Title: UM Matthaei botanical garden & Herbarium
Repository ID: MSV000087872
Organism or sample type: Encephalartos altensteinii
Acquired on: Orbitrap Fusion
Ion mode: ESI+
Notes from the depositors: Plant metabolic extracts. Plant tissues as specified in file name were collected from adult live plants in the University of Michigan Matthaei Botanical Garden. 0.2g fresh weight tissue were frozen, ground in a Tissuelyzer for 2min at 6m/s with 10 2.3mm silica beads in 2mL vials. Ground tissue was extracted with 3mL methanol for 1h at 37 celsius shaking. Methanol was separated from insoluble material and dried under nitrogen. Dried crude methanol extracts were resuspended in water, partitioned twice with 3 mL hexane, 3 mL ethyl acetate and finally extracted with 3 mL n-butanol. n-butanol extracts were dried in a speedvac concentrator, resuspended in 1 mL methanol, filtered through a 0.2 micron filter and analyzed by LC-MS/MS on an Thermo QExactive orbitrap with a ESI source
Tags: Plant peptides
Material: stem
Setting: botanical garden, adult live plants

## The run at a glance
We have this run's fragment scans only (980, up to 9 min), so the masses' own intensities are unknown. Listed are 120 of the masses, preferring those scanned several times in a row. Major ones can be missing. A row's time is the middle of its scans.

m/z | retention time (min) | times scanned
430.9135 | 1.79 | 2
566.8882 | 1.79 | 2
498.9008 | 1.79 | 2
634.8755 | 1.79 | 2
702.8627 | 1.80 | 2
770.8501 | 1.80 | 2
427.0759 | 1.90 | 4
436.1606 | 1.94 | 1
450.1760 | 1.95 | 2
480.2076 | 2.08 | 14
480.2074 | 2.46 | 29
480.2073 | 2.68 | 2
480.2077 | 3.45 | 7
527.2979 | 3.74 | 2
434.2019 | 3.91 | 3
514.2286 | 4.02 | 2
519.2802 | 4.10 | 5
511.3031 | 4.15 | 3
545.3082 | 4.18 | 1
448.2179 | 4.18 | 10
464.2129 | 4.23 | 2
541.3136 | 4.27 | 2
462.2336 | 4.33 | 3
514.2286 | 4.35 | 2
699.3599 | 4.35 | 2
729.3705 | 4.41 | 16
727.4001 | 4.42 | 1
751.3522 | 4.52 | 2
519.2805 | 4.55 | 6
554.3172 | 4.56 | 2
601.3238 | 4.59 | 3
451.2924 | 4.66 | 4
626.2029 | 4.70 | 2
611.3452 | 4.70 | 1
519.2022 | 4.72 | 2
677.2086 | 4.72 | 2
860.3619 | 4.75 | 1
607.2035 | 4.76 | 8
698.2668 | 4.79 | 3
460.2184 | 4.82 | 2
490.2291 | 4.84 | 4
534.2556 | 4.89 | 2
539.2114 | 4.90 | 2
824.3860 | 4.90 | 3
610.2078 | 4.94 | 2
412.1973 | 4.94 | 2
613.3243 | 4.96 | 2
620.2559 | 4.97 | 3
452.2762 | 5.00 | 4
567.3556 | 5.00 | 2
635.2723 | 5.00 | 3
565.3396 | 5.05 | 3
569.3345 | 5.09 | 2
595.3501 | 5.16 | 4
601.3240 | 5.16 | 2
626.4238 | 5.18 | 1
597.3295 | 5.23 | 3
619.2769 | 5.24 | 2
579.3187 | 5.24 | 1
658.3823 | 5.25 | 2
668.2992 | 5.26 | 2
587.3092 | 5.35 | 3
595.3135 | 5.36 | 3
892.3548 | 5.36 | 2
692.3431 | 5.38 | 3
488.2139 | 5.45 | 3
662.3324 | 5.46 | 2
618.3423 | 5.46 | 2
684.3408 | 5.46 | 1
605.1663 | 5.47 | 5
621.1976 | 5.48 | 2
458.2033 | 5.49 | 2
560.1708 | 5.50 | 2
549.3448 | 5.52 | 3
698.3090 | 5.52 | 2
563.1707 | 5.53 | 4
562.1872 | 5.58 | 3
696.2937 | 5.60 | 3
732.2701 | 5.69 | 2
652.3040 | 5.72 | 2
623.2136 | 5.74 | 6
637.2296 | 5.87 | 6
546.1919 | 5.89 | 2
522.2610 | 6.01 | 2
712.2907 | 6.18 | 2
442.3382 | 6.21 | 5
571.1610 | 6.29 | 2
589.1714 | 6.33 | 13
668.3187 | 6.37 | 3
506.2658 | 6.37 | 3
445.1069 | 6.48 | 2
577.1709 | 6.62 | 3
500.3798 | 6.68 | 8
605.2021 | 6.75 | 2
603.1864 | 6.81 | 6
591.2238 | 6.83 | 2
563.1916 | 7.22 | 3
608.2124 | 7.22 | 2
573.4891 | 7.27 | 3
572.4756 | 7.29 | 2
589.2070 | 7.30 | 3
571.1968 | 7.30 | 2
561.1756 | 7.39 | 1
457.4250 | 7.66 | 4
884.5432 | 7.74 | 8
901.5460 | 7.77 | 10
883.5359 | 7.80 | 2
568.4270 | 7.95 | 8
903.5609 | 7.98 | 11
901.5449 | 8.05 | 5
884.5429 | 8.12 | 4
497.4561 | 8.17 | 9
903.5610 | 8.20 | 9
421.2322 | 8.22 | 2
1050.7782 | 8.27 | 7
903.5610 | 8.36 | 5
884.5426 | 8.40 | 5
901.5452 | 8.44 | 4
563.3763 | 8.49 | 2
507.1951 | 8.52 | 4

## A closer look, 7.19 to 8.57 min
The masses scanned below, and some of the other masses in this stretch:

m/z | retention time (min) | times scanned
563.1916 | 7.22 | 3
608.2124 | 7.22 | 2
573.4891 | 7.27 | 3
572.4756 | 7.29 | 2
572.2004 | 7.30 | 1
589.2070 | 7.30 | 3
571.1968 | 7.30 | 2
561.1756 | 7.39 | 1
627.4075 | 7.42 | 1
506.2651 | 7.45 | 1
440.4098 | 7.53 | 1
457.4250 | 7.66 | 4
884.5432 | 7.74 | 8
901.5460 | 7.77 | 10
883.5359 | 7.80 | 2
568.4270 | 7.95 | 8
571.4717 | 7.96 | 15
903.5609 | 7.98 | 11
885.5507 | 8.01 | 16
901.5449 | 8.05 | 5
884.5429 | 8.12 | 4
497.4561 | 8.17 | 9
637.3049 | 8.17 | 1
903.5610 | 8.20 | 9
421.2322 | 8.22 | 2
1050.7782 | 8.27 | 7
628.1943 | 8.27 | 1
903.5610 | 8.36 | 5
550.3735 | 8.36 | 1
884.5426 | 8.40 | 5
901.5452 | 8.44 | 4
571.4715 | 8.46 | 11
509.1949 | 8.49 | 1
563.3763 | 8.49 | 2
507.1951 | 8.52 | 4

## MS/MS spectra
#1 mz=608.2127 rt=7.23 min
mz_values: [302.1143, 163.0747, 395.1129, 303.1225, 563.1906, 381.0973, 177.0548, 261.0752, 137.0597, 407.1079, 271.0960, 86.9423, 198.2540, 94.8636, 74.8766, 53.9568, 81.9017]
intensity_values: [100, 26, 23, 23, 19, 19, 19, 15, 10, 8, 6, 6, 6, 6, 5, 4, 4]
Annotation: Mass differences fit CH3NO to 563.1906. Candidate ion formulas, none certain: C32H34NO11+, score 0.60. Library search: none.

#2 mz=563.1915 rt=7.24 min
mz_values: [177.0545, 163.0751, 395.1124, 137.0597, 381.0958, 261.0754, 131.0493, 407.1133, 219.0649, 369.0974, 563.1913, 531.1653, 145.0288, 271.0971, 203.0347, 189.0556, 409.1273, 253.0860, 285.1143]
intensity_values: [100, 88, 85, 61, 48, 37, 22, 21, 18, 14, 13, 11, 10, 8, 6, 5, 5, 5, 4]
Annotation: Mass differences fit CH4O to 531.1653. The ion is C31H31O10+. This scan alone may not settle the call.
Ranked candidates for C31H30O10 [M+H]+: COC(=O)C=Cc1cc(OC)c2c(c1)C(COC(=O)C=Cc1ccc(O)cc1)C(c1cc(OC)c(O)c(OC)c1)O2 (in silico): 0.06 | COc1cc(C=C(C=O)C(=Cc2cc(OC)c(O)c(OC)c2)COC(=O)C=Cc2ccc(O)cc2)cc(OC)c1O (in silico): 0.05 | other: 0.89

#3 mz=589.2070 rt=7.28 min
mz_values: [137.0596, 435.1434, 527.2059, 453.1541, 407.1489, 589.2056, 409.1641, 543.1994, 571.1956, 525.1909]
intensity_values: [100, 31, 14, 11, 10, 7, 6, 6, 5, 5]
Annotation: Candidate ion formulas, none certain: C33H33O10+, score 0.86. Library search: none.

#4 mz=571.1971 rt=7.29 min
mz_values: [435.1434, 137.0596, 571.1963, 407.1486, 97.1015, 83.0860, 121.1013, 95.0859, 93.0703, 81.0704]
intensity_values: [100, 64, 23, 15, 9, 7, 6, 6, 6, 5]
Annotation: Candidate ion formulas, none certain: C33H31O9+, score 0.78. Under C33H31O9+: peaks explained: 435.1434 C25H23O7+, 137.0596 C8H9O2+. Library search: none.

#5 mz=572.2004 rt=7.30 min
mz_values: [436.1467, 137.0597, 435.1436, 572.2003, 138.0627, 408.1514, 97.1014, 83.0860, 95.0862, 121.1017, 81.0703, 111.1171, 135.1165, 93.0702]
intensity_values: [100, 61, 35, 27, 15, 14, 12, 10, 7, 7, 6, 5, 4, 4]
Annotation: Low-mass fragments fit 121.1017 C9H13+, 97.1014 C7H13+, 95.0862 C7H11+, 83.0860 C6H11+, 81.0703 C6H9+. Formula: undetermined. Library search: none.

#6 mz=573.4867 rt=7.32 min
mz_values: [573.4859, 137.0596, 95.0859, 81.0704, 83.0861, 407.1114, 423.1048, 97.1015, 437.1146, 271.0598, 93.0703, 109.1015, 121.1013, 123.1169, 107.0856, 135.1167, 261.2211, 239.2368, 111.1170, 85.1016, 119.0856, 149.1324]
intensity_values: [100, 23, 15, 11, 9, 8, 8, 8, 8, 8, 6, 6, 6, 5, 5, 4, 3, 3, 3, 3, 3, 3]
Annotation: Best ion formula, uncertain: C37H65O4+.

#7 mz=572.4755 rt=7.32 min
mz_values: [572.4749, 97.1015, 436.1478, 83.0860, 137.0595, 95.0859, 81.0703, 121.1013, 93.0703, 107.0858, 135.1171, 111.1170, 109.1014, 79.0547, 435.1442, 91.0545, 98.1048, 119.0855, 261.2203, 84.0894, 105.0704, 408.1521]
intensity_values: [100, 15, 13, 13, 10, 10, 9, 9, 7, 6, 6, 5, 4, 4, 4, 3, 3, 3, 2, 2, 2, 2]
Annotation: Low-mass fragments fit 121.1013 C9H13+, 97.1015 C7H13+, 95.0859 C7H11+, 83.0860 C6H11+, 81.0703 C6H9+. Formula: undetermined. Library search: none.

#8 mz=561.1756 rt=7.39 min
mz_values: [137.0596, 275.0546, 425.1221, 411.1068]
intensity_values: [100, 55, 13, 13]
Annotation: Candidate ion formulas, none certain: C31H29O10+, score 0.77. If right, neutral C31H28O10, [M+H]+. Under C31H29O10+: assigned product ions: 425.1221 C23H21O8+, 411.1068 C22H19O8+, 275.0546 C14H11O6+, 137.0596 C8H9O2+. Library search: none.

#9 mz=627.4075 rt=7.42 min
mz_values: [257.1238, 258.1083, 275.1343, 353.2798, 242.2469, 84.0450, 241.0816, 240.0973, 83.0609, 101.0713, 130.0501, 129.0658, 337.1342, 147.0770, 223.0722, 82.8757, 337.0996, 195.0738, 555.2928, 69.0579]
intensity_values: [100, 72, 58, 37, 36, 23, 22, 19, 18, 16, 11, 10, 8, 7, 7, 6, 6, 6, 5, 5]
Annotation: Likely formula C30H54N6O8 ([M+H]+, ion C30H55N6O8+). Class: Polypeptides.

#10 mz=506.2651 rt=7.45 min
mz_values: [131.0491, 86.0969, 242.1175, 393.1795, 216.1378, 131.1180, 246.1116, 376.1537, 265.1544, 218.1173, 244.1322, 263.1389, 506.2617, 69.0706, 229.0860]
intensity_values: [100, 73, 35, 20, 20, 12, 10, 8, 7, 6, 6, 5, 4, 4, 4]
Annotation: Fragment formulas: 393.1795 C23H25N2O4+, 242.1175 C15H16NO2+, 216.1378 C14H18NO+, 131.1180 C6H15N2O+, 131.0491 C9H7O+, 86.0969 C5H12N+. Likely formula C29H35N3O5 ([M+H]+, ion C29H36N3O5+).

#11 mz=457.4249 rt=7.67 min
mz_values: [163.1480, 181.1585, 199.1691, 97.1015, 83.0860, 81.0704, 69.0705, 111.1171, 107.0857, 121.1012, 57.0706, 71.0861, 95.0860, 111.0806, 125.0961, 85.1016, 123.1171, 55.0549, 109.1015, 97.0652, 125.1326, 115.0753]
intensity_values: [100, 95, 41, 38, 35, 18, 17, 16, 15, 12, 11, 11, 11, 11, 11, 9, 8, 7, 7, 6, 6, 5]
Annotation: Likely formula C28H56O4 ([M+H]+, ion C28H57O4+).

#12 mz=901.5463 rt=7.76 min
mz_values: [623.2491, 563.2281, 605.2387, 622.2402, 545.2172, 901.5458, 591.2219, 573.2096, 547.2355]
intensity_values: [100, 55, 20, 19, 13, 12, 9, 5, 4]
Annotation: Tentatively C=CC1=C(C)C2=NC1=CC1=NC(=C(CC)C1=CO)C=c1[nH]c3c(c1C)C(=O)C(O)(C(=O)OC)C=3C1=NC(=C2)C(C)C1CCC(=O)OCC=C(C)CCCC(C)CCCC(C)CCCC(C)C or a related isomer (C55H72N4O7, [M+H]+).

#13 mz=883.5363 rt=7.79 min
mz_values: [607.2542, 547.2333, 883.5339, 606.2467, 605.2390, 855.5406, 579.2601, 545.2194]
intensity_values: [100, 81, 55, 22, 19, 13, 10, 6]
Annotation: Mass differences fit CO to 855.5406. Best ion formula, uncertain: C55H71N4O6+. Class: Tetrapyrroles and derivatives.
Ranked candidates for C55H70N4O6 [M+H]+: C=Cc1c(C)c2cc3nc(c4c5[nH]c(cc6nc(cc1[nH]2)C(C=O)=C6CC)c(C)c5C(=O)C4C(=O)OC)C(CCC(=O)OCC=C(C)CCCC(C)CCCC(C)CCC=C(C)C)C3C (in silico): 0.08 | C=CC1=C(C)C2=NC1=CC1=NC(=C(CC)C1=CO)C=C1N=C3C(=C1C)C(=O)C(C(=O)OC)C3=C1NC(=C2)C(C)C1CCC(=O)OCC=C(C)CCCC(C)CCCC1(C)CCC1C(C)C: 0.06 | C=CC1=C(C)C2=NC1=CC1=NC(=CC3=NC4=C(C5=NC(=C2)C(C)C5CCC(=O)OCC=C(C)CCCC(C)CCCC(C)CCC=C(C)C)C(O)(C(=O)OC)C(=O)C4=C3C)C(CC)=C1C (in silico): 0.04 | other: 0.82

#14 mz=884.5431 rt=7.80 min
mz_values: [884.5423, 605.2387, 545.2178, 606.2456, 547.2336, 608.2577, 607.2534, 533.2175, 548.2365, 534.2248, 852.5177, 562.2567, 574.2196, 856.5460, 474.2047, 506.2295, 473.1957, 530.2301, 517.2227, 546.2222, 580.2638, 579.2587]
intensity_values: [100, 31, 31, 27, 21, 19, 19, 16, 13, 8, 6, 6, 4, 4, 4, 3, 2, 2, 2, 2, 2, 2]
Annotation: Mass differences fit CO to 856.5460, CH4O to 852.5177. Best ion formula, uncertain: C55H71N4O6+. The selected precursor is its M+1 isotope peak.

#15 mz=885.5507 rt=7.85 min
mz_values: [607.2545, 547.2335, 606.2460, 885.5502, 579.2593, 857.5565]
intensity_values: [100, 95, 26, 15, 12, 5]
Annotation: Tentatively Pheophytin-b, C=Cc1c(C)c2cc3nc(c4c5[nH]c(cc6nc(cc1[nH]2)C(C=O)=C6CC)c(C)c5C(=O)C4C(=O)OC)C(CCC(=O)OCC=C(C)CCCC(C)CCCC(C)CCCC(C)C)C3C or a related isomer (C55H72N4O6, [M+H]+). Class: Tetrapyrroles and derivatives.

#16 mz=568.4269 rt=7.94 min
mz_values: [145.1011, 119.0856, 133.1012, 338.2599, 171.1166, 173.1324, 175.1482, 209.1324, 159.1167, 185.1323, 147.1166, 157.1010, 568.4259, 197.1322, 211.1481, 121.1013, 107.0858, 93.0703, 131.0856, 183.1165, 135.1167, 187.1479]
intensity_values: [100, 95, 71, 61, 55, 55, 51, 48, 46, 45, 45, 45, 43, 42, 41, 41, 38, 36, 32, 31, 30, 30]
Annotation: Low-mass fragments fit 173.1324 C13H17+, 171.1166 C13H15+, 145.1011 C11H13+, 133.1012 C10H13+, 119.0856 C9H11+. Candidate ion formulas, none certain: C38H54N3O+, score 0.10. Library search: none.

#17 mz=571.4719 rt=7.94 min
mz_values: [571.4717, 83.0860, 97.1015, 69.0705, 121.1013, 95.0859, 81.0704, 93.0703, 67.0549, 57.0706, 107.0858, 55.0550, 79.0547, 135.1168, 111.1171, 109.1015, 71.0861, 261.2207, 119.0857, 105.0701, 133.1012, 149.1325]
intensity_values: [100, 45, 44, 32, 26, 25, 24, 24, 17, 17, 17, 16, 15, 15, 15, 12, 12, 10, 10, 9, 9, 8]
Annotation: Assigned product ions: 97.1015 C7H13+, 83.0860 C6H11+. The ion is C37H63O4+. Class: Glycerolipids.

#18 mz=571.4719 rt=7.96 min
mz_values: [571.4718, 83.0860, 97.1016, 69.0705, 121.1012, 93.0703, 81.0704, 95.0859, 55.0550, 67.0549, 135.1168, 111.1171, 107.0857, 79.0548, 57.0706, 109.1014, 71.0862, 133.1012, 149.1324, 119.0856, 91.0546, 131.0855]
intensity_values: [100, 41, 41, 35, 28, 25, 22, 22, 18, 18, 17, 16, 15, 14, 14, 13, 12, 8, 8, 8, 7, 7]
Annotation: The ion is C37H63O4+. Class: Glycerolipids.

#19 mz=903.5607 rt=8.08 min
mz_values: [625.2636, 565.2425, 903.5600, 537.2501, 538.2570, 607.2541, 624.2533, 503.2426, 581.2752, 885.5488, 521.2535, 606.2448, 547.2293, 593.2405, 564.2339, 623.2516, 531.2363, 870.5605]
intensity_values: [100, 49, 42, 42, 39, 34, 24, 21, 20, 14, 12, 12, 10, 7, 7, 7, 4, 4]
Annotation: Mass differences fit H2O to 885.5488. Assigned ions: 625.2636 C35H37N4O7+, 607.2541 C35H35N4O6+, 565.2425 C33H33N4O5+, 537.2501 C32H33N4O4+. Tentatively C=Cc1c(C)c2cc3nc(c4c5nc(cc6[nH]c(cc1[nH]2)c(C)c6CC)C(C)=C5C(=O)OC4(O)C(=O)OC)C(CCC(=O)OCC=C(C)CCCC(C)CCCC(C)CCCC(C)C)C3C or a related isomer (C55H74N4O7, [M+H]+).

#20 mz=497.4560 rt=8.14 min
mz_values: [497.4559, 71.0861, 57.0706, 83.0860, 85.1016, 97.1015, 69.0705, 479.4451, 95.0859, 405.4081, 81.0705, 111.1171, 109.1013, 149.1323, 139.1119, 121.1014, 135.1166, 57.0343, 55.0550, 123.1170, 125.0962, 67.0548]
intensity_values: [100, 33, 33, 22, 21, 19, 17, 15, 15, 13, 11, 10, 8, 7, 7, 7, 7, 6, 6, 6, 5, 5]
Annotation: Mass differences fit H2O to 479.4451. The ion is C31H61O4+.

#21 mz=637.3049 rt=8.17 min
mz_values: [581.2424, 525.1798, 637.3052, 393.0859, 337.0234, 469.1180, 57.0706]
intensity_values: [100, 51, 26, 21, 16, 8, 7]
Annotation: Mass differences fit C4H8 to 581.2424. Likely formula C37H40N4O6 ([M+H]+, ion C37H41N4O6+). This scan alone may not settle the call.
Ranked candidates for C37H40N4O6 [M+H]+: C=Cc1c(C)c2cc3nc(c(CC(=O)OC)c4nc(cc5[nH]c(cc1[nH]2)c(C)c5CC)C(C)=C4C(=O)OC)C(=CCC(=O)OC)C3C: 0.19 | other: 0.81

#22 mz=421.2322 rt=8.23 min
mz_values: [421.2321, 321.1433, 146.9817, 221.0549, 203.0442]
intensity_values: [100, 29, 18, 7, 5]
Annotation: Likely formula C18H39O7P ([M+Na]+, ion C18H39NaO7P+). Class: Organic phosphoric acids and derivatives.
Ranked candidates for C18H39O7P [M+Na]+: Tri(butoxyethyl)phosphate, CCCCOCCOP(=O)(OCCOCCCC)OCCOCCCC: 0.17 | other: 0.83

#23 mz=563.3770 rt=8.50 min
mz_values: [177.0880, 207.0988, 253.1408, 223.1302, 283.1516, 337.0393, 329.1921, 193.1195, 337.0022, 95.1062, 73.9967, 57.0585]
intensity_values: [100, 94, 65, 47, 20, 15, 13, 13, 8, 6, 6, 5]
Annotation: Candidate ion formulas, none certain: C27H56NaO10+, score 0.42. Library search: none.

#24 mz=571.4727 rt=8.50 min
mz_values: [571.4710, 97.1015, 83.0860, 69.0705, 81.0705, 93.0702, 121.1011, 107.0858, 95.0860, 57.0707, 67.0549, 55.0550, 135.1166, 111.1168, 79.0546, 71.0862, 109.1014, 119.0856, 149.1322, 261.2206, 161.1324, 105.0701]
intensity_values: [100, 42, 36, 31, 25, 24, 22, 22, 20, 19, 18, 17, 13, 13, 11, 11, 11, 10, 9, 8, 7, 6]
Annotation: Assigned product ions: 97.1015 C7H13+, 83.0860 C6H11+, 69.0705 C5H9+. The ion is C37H63O4+. Class: Glycerolipids.

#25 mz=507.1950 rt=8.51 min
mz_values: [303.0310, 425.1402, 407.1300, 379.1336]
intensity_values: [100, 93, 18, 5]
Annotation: Candidate ion formulas, none certain: C28H31N2O5S+, score 0.14. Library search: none.

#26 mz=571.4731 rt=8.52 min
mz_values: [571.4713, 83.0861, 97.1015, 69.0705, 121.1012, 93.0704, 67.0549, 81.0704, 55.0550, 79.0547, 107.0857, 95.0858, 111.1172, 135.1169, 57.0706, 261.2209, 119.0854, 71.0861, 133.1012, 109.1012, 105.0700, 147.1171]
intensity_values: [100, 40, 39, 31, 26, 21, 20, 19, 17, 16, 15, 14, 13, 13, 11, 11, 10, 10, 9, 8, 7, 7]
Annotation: Assigned ions: 121.1012 C9H13+, 97.1015 C7H13+, 93.0704 C7H9+, 83.0861 C6H11+, 69.0705 C5H9+, 67.0549 C5H7+. Best ion formula, uncertain: C37H63O4+.

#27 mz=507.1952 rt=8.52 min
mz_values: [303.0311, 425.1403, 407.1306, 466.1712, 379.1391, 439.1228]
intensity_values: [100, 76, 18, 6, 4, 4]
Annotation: Candidate ion formulas, none certain: C28H31N2O5S+, score 0.15; C22H32N2NaO10+, score 0.09. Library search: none.

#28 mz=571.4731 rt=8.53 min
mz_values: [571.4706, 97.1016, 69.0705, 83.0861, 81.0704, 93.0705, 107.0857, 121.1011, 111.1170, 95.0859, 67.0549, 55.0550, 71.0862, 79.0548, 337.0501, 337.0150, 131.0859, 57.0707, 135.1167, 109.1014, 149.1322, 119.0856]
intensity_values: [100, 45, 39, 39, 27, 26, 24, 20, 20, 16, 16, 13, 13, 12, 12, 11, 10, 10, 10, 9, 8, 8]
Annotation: Assigned product ions: 107.0857 C8H11+, 97.1016 C7H13+, 93.0705 C7H9+, 83.0861 C6H11+, 81.0704 C6H9+, 69.0705 C5H9+. Best ion formula, uncertain: C37H63O4+.

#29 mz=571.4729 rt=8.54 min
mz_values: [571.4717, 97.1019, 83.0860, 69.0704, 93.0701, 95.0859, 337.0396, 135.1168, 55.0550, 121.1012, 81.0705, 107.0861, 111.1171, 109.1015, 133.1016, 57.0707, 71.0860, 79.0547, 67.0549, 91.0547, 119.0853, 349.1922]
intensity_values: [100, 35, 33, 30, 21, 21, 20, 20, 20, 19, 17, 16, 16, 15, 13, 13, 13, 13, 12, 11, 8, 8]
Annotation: Assigned product ions: 97.1019 C7H13+, 83.0860 C6H11+, 69.0704 C5H9+. Best ion formula, uncertain: C37H63O4+.

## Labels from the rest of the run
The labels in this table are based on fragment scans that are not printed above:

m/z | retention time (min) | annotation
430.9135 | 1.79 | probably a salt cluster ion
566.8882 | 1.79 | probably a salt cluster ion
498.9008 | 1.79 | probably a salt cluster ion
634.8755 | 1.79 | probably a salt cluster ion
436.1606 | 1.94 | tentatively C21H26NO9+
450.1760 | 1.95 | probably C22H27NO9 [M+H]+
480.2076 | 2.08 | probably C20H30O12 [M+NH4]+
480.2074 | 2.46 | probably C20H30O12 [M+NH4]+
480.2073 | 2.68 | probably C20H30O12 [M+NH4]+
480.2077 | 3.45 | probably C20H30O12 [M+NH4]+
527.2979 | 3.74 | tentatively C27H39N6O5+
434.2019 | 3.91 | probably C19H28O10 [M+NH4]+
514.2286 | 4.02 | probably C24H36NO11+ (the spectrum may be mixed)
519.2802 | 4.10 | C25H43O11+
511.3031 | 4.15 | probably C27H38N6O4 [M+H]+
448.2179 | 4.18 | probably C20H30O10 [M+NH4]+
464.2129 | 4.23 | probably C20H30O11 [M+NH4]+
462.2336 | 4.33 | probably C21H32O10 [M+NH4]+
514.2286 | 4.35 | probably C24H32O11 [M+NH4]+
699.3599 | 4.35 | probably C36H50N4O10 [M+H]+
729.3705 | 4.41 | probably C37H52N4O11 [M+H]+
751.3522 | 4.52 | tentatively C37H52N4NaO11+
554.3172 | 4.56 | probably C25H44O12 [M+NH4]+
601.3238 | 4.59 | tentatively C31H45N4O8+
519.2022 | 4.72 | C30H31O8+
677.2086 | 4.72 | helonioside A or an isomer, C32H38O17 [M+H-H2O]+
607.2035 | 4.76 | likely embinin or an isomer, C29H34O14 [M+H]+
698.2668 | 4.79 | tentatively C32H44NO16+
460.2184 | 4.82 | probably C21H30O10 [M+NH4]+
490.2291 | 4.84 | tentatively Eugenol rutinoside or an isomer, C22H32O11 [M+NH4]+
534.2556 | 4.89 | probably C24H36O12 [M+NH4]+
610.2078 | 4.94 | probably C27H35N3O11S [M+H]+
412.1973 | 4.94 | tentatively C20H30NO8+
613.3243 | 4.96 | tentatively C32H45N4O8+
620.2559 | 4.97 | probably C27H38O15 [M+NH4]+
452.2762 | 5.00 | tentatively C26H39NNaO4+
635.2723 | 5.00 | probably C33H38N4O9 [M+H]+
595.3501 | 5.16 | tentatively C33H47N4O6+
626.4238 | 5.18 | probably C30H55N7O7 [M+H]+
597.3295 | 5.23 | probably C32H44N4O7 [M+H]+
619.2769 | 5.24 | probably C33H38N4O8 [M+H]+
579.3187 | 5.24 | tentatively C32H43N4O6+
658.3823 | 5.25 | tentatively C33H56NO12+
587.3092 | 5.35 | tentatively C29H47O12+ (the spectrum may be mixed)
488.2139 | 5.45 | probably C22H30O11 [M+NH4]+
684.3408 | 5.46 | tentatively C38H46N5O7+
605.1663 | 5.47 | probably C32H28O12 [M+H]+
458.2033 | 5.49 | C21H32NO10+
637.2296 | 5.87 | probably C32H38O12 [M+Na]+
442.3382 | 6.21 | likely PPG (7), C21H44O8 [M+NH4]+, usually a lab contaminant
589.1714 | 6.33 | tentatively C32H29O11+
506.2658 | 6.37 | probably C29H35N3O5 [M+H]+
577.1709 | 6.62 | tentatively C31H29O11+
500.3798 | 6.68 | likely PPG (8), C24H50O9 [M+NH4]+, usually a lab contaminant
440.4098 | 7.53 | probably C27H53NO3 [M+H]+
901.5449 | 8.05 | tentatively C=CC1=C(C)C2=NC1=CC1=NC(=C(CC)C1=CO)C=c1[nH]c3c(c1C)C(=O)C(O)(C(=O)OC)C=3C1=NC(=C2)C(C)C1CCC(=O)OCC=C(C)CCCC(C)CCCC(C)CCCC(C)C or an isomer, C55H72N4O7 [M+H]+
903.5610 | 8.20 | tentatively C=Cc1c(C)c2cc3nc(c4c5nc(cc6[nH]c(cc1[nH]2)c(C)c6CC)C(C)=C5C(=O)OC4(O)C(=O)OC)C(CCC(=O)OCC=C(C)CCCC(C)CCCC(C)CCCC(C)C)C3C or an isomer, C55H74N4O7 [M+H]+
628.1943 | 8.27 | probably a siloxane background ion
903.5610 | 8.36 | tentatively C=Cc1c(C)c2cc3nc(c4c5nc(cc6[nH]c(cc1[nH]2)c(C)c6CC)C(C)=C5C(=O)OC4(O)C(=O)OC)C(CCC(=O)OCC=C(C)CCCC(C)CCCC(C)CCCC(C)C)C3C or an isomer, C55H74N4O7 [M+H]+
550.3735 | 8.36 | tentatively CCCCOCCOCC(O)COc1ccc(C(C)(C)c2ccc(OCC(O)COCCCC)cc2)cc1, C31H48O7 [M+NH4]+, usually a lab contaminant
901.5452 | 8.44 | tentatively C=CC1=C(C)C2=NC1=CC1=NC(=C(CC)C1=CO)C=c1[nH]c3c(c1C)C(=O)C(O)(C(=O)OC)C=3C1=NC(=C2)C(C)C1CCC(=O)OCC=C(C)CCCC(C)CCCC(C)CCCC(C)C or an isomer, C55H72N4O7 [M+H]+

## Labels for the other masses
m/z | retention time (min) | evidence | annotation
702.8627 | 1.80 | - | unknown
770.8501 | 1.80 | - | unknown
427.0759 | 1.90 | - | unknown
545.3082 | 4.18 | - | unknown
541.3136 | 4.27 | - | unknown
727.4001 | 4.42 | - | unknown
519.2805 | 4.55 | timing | probably [M+H-H2O]+ of the molecule that gives 554.3172 (C25H44O12)
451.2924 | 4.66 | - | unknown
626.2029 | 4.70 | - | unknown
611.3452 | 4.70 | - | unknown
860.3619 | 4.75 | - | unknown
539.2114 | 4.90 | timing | probably [M+Na]+ of the molecule that gives 534.2556 (C24H36O12)
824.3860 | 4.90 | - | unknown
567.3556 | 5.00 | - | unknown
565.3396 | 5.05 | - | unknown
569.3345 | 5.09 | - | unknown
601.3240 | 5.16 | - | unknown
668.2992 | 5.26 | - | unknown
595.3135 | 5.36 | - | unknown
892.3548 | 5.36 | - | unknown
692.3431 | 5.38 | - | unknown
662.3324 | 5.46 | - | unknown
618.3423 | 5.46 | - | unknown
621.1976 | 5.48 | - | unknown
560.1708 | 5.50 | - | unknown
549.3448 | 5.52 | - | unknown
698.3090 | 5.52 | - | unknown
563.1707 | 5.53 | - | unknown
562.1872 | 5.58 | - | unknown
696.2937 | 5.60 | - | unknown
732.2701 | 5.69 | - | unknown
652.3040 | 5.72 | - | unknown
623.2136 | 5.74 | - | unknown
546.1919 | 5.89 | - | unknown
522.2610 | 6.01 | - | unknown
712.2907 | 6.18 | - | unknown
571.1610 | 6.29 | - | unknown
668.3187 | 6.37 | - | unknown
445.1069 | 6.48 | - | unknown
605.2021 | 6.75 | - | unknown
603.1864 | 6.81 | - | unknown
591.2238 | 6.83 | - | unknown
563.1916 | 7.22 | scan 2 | probably C31H31O10+
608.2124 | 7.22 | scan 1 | unknown
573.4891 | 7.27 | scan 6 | tentatively C37H65O4+
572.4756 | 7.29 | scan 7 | unknown
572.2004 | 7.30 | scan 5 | unknown
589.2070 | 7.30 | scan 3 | unknown
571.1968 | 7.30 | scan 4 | unknown
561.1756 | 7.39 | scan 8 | unknown
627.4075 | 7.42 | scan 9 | probably C30H54N6O8 [M+H]+
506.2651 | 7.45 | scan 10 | probably C29H35N3O5 [M+H]+
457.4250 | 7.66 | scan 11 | probably C28H56O4 [M+H]+
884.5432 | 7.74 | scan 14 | perhaps an isotope peak of C55H71N4O6+
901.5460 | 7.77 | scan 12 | tentatively C=CC1=C(C)C2=NC1=CC1=NC(=C(CC)C1=CO)C=c1[nH]c3c(c1C)C(=O)C(O)(C(=O)OC)C=3C1=NC(=C2)C(C)C1CCC(=O)OCC=C(C)CCCC(C)CCCC(C)CCCC(C)C or an isomer, C55H72N4O7 [M+H]+
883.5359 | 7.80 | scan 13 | tentatively C55H71N4O6+
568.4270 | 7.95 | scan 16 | unknown
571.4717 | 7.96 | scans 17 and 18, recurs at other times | C37H63O4+ (perhaps background, or a peak's tail)
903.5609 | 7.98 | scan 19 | tentatively C=Cc1c(C)c2cc3nc(c4c5nc(cc6[nH]c(cc1[nH]2)c(C)c6CC)C(C)=C5C(=O)OC4(O)C(=O)OC)C(CCC(=O)OCC=C(C)CCCC(C)CCCC(C)CCCC(C)C)C3C or an isomer, C55H74N4O7 [M+H]+
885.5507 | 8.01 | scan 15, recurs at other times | tentatively Pheophytin-b or an isomer, C55H72N4O6 [M+H]+ (perhaps background, or a peak's tail)
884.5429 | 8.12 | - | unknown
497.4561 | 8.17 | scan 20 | C31H61O4+
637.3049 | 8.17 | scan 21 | probably C37H40N4O6 [M+H]+
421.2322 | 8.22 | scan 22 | probably C18H39O7P [M+Na]+
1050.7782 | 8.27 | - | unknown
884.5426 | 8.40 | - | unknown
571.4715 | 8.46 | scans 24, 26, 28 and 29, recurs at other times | C37H63O4+ (perhaps background, or a peak's tail)
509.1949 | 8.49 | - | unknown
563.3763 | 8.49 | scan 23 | unknown
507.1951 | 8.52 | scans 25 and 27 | unknown

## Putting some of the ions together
- At 4.56 min, 2 masses probably come from one molecule, C25H44O12: 554.3172 [M+NH4]+ and 519.2805 [M+H-H2O]+.
- At 4.89 min, 2 masses probably come from one molecule, C24H36O12: 534.2556 [M+NH4]+ and 539.2114 [M+Na]+.